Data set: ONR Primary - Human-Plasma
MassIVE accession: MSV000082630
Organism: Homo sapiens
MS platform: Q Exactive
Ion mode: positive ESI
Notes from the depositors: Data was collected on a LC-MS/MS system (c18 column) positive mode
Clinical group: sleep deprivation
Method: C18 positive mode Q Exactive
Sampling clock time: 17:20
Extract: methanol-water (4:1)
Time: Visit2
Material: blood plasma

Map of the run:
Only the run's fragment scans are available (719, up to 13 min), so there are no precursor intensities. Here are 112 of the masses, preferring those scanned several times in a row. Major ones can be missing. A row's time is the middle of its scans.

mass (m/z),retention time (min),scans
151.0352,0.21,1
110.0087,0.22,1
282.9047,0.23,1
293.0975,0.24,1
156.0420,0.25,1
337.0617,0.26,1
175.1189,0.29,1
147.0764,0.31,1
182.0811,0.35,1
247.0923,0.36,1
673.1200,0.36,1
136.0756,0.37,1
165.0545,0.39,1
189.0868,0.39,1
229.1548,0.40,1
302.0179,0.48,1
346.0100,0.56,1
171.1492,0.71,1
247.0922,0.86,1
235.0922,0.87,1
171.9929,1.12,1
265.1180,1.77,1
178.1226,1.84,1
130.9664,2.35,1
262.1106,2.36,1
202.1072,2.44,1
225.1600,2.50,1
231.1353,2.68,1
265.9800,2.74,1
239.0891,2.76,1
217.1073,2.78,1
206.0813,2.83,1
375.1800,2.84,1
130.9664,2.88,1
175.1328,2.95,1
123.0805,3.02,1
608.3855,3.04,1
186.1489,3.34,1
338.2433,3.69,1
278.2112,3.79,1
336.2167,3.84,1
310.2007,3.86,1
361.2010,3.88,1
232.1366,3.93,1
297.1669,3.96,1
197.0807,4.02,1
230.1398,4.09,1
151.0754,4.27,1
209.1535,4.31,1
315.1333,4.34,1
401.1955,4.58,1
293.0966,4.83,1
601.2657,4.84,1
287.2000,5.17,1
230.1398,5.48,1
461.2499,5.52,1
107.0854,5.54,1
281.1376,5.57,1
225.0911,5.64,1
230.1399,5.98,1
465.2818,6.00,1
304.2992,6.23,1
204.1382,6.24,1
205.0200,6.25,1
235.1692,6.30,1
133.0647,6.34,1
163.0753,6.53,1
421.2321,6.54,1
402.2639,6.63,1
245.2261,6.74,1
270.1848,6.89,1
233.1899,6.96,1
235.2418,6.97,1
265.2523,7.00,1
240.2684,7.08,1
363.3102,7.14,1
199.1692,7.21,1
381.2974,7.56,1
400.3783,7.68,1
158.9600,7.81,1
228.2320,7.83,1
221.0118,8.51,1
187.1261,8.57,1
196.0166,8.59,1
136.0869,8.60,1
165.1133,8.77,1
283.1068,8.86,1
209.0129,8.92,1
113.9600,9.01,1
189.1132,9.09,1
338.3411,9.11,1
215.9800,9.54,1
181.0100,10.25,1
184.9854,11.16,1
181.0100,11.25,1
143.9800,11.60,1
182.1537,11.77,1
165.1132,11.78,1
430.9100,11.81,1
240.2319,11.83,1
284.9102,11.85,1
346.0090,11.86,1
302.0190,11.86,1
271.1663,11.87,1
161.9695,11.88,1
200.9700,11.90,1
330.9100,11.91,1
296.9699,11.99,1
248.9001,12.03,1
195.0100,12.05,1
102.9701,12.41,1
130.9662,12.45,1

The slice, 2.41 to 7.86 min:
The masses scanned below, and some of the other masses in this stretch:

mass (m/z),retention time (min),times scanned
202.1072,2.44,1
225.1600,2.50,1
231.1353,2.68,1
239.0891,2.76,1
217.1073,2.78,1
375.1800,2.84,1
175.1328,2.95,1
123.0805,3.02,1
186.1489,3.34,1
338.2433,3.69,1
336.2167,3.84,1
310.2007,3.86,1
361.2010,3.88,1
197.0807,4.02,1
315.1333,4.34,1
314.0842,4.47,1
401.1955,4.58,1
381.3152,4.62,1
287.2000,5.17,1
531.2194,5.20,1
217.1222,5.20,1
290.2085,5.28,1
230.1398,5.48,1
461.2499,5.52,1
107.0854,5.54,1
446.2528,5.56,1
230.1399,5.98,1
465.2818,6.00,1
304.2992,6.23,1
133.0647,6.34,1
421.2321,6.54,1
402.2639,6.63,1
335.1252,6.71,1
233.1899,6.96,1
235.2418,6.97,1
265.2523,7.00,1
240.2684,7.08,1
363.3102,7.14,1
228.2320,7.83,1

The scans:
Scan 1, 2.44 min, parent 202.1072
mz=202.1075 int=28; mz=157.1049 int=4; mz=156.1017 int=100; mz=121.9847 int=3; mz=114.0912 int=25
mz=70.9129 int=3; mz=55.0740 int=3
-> Ion C9H16NO4+, likely [M+H]+ of C9H15NO4; structure open. Estimated probability 0.98. Likely class: Carboxylic acids and derivatives.
Annotated peaks:
  m/z 202.1075 C9H16NO4+ precursor
  m/z 156.1017 C8H14NO2+ loss of CH2O2
  m/z 114.0912 C6H12NO+ loss of C3H4O3

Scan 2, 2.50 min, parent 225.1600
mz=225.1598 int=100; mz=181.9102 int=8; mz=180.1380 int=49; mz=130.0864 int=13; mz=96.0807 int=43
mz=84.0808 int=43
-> Tentatively 2-amino-6-(2,5-dimethylpyrrol-1-yl)hexanoic acid, Cc1ccc(C)n1CCCCC(N)C(=O)O (C12H20N2O2, [M+H]+). Estimated probability 0.69. Likely class: Carboxylic acids and derivatives.
Annotated peaks:
  m/z 225.1598 C12H21N2O2+ precursor
  m/z 180.1380 C11H18NO+ loss of CH3NO
  m/z 130.0864 C6H12NO2+ loss of C6H9N
  m/z 96.0807 C6H10N+ loss of C6H11NO2
  m/z 84.0808 C5H10N+ loss of C7H11NO2
Candidates for C12H20N2O2 [M+H]+, with the chance of each:
  2-amino-6-(2,5-dimethylpyrrol-1-yl)hexanoic acid, Cc1ccc(C)n1CCCCC(N)C(=O)O 0.69
  not listed 0.31

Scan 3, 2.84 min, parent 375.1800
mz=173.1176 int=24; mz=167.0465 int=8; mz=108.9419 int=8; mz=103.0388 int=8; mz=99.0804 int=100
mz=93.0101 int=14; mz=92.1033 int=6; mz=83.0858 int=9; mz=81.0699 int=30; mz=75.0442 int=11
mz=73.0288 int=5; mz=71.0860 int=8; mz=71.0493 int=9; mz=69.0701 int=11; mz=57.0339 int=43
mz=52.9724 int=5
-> C21H27O6+ fits the precursor's mass; [M+H]+ of C21H26O6. Structure not assigned.
Annotated peaks:
  m/z 173.1176 C9H17O3+
  m/z 103.0388 C4H7O3+
  m/z 99.0804 C6H11O+
  m/z 83.0858 C6H11+
  m/z 81.0699 C6H9+
  m/z 75.0442 C3H7O2+
  m/z 73.0288 C3H5O2+
  m/z 71.0860 C5H11+
  m/z 71.0493 C4H7O+
  m/z 69.0701 C5H9+
  m/z 57.0339 C3H5O+

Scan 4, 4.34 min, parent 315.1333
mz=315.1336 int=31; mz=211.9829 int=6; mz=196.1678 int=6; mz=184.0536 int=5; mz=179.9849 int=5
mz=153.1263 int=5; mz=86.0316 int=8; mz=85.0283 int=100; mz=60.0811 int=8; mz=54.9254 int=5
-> Ion formula C17H19N2O4+; adduct and structure open. This scan alone may not settle the call. Estimated probability 0.93.
Annotated peaks:
  m/z 315.1336 C17H19N2O4+ precursor
  m/z 85.0283 C4H5O2+
  m/z 60.0811 C3H10N+
Candidates for C17H18N2O4 [M+H]+, with the chance of each:
  C=CC1=C(C)C(=O)NC1=Cc1[nH]c(C=O)c(CCC(=O)O)c1C 0.10
  C=CC1=C(C)C(=Cc2[nH]c(C=O)c(CCC(=O)O)c2C)NC1=O 0.09
  not listed 0.81

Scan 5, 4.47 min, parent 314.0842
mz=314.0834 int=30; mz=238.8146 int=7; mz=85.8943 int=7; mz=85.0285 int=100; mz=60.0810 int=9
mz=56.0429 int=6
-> Low-mass fragments fit 85.0285 C4H5O2+, 60.0810 C3H10N+. Formula candidates: C17H16NO3S+, score 0.75; C11H17NNaO8+, score 0.19. The first would be C17H15NO3S as [M+H]+.

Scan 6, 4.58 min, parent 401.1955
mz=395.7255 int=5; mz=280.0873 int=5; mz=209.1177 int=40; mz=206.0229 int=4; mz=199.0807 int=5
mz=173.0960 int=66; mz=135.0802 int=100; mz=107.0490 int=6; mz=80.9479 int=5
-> Ion formula probably C23H29O6+. Estimated probability 0.79. Likely class: Benzene and substituted derivatives.
Annotated peaks:
  m/z 209.1177 C12H17O3+ loss of C11H12O3
  m/z 173.0960 C12H13O+
  m/z 135.0802 C9H11O+
  m/z 107.0490 C7H7O+

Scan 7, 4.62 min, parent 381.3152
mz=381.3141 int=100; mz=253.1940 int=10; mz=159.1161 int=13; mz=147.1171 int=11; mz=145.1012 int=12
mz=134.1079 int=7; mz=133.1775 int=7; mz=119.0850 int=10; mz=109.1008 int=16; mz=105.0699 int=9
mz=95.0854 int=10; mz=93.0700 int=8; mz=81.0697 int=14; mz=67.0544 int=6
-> Ion formula C27H41O+; adduct and structure open. Estimated probability 1.00. Likely class: Steroids and steroid derivatives.
Annotated peaks:
  m/z 381.3141 C27H41O+ precursor
  m/z 253.1940 C19H25+ loss of C8H16O
  m/z 159.1161 C12H15+
  m/z 147.1171 C11H15+
  m/z 145.1012 C11H13+
  m/z 134.1079 C10H14+•
  m/z 119.0850 C9H11+
  m/z 109.1008 C8H13+
  m/z 105.0699 C8H9+
  m/z 95.0854 C7H11+
  m/z 93.0700 C7H9+
  m/z 81.0697 C6H9+
  m/z 67.0544 C5H7+

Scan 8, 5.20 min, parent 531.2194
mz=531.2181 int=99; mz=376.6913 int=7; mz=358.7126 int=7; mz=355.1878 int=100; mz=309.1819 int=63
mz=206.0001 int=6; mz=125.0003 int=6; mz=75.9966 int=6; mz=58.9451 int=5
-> Ion C26H36NaO10+, likely [M+Na]+ of C26H36O10; structure open. Estimated probability 0.96.
Annotated peaks:
  m/z 531.2181 C26H36NaO10+ precursor
  m/z 355.1878 C20H28NaO4+ loss of C6H8O6
  m/z 309.1819 C19H26NaO2+
Candidates for C26H36O10 [M+Na]+, with the chance of each:
  CC12CCC(=O)C=C1CCC1C2CCC2(C)C1CCC2(O)C(=O)OC1OC(C(=O)O)C(O)C(O)C1O (in silico) 0.17
  not listed 0.83

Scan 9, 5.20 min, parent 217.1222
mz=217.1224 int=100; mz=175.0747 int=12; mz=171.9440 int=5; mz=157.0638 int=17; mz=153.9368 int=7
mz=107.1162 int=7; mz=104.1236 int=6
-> Ion formula C14H17O2+; adduct and structure open. Estimated probability 0.92.
Annotated peaks:
  m/z 217.1224 C14H17O2+ precursor
  m/z 175.0747 C11H11O2+ loss of C3H6
  m/z 157.0638 C11H9O+ loss of C3H8O

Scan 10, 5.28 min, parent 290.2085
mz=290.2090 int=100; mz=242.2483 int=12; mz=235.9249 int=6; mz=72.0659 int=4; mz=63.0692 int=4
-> Ion formula C16H29NNaO2+; adduct and structure open. Another ion of the same compound would help confirm this.

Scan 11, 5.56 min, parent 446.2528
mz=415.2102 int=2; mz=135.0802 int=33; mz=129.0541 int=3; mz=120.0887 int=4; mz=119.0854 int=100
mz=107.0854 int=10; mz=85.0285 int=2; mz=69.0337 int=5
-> Ion C25H36NO6+, likely [M+NH4]+ of C25H32O6; structure open. Estimated probability 0.90.
Annotated peaks:
  m/z 135.0802 C9H11O+
  m/z 119.0854 C9H11+
  m/z 107.0854 C8H11+
  m/z 69.0337 C4H5O+
Candidates for C25H32O6 [M+NH4]+, with the chance of each:
  Cc1ccc(C2OC(C(O)CO)C3OC(c4ccc(C)c(C)c4)OC(C)C3O2)cc1C 0.13
  Cc1ccc(C2OC3COC(c4ccc(C(C)C)cc4)OC3C(C(O)CO)O2)cc1C 0.09
  Cc1ccc(C2OCC3OC(c4ccc(C(C)C)cc4)OC(C(O)CO)C3O2)cc1C 0.05
  not listed 0.73

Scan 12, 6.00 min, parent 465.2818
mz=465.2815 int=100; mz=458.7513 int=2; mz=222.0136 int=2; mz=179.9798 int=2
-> Ion formula probably C24H42NaO7+. Another ion of the same compound would help confirm this.

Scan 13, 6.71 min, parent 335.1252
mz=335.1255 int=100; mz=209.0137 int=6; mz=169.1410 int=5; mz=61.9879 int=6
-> Ion formula probably C19H20NaO4+. This scan alone may not settle the call.

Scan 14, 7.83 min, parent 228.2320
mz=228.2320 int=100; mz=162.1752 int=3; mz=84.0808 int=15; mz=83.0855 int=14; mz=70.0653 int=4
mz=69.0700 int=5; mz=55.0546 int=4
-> Ion C14H30NO+, likely [M+H]+ of C14H29NO; structure open. Estimated probability 0.81.
Annotated peaks:
  m/z 228.2320 C14H30NO+ precursor
  m/z 84.0808 C5H10N+ loss of C9H20O
  m/z 83.0855 C6H11+ loss of C8H19NO
  m/z 70.0653 C4H8N+ loss of C10H22O
  m/z 69.0700 C5H9+ loss of C9H21NO
  m/z 55.0546 C4H7+ loss of C10H23NO

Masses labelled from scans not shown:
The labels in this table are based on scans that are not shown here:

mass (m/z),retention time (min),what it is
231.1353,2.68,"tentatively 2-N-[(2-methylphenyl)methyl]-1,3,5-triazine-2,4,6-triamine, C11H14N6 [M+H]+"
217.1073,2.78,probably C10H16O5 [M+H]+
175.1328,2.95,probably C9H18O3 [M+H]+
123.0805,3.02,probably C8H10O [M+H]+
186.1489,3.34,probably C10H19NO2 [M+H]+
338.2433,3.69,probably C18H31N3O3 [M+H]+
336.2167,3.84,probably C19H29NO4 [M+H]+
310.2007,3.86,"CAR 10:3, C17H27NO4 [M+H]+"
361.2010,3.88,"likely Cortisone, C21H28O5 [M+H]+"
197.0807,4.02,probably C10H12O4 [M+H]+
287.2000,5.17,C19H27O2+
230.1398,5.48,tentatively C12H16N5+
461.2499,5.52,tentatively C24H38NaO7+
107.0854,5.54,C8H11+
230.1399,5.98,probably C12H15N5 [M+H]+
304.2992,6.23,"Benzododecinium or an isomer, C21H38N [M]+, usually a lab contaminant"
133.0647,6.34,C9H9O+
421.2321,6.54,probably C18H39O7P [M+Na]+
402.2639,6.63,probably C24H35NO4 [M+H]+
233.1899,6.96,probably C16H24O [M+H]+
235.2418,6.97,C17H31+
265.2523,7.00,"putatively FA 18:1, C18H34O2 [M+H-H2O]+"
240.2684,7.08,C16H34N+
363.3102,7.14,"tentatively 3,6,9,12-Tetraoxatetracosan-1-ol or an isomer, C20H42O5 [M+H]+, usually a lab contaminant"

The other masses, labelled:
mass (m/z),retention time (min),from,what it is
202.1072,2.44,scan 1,probably C9H15NO4 [M+H]+
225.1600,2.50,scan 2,"tentatively 2-amino-6-(2,5-dimethylpyrrol-1-yl)hexanoic acid, C12H20N2O2 [M+H]+"
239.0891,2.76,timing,probably [M+Na]+ of the molecule that gives 217.1073 (C10H16O5)
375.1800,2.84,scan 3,probably C21H26O6 [M+H]+
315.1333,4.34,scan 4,probably C17H19N2O4+
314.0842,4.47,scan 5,no label
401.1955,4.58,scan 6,tentatively C23H29O6+
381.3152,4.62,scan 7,C27H41O+
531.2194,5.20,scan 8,probably C26H36O10 [M+Na]+
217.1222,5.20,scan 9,C14H17O2+
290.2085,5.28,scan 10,probably C16H29NNaO2+
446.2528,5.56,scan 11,probably C25H32O6 [M+NH4]+
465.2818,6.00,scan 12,tentatively C24H42NaO7+
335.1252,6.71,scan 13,tentatively C19H20NaO4+
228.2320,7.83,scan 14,probably C14H29NO [M+H]+

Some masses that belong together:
- At 2.78 min, 2 masses probably come from one molecule, C10H16O5: 217.1073 [M+H]+ and 239.0891 [M+Na]+.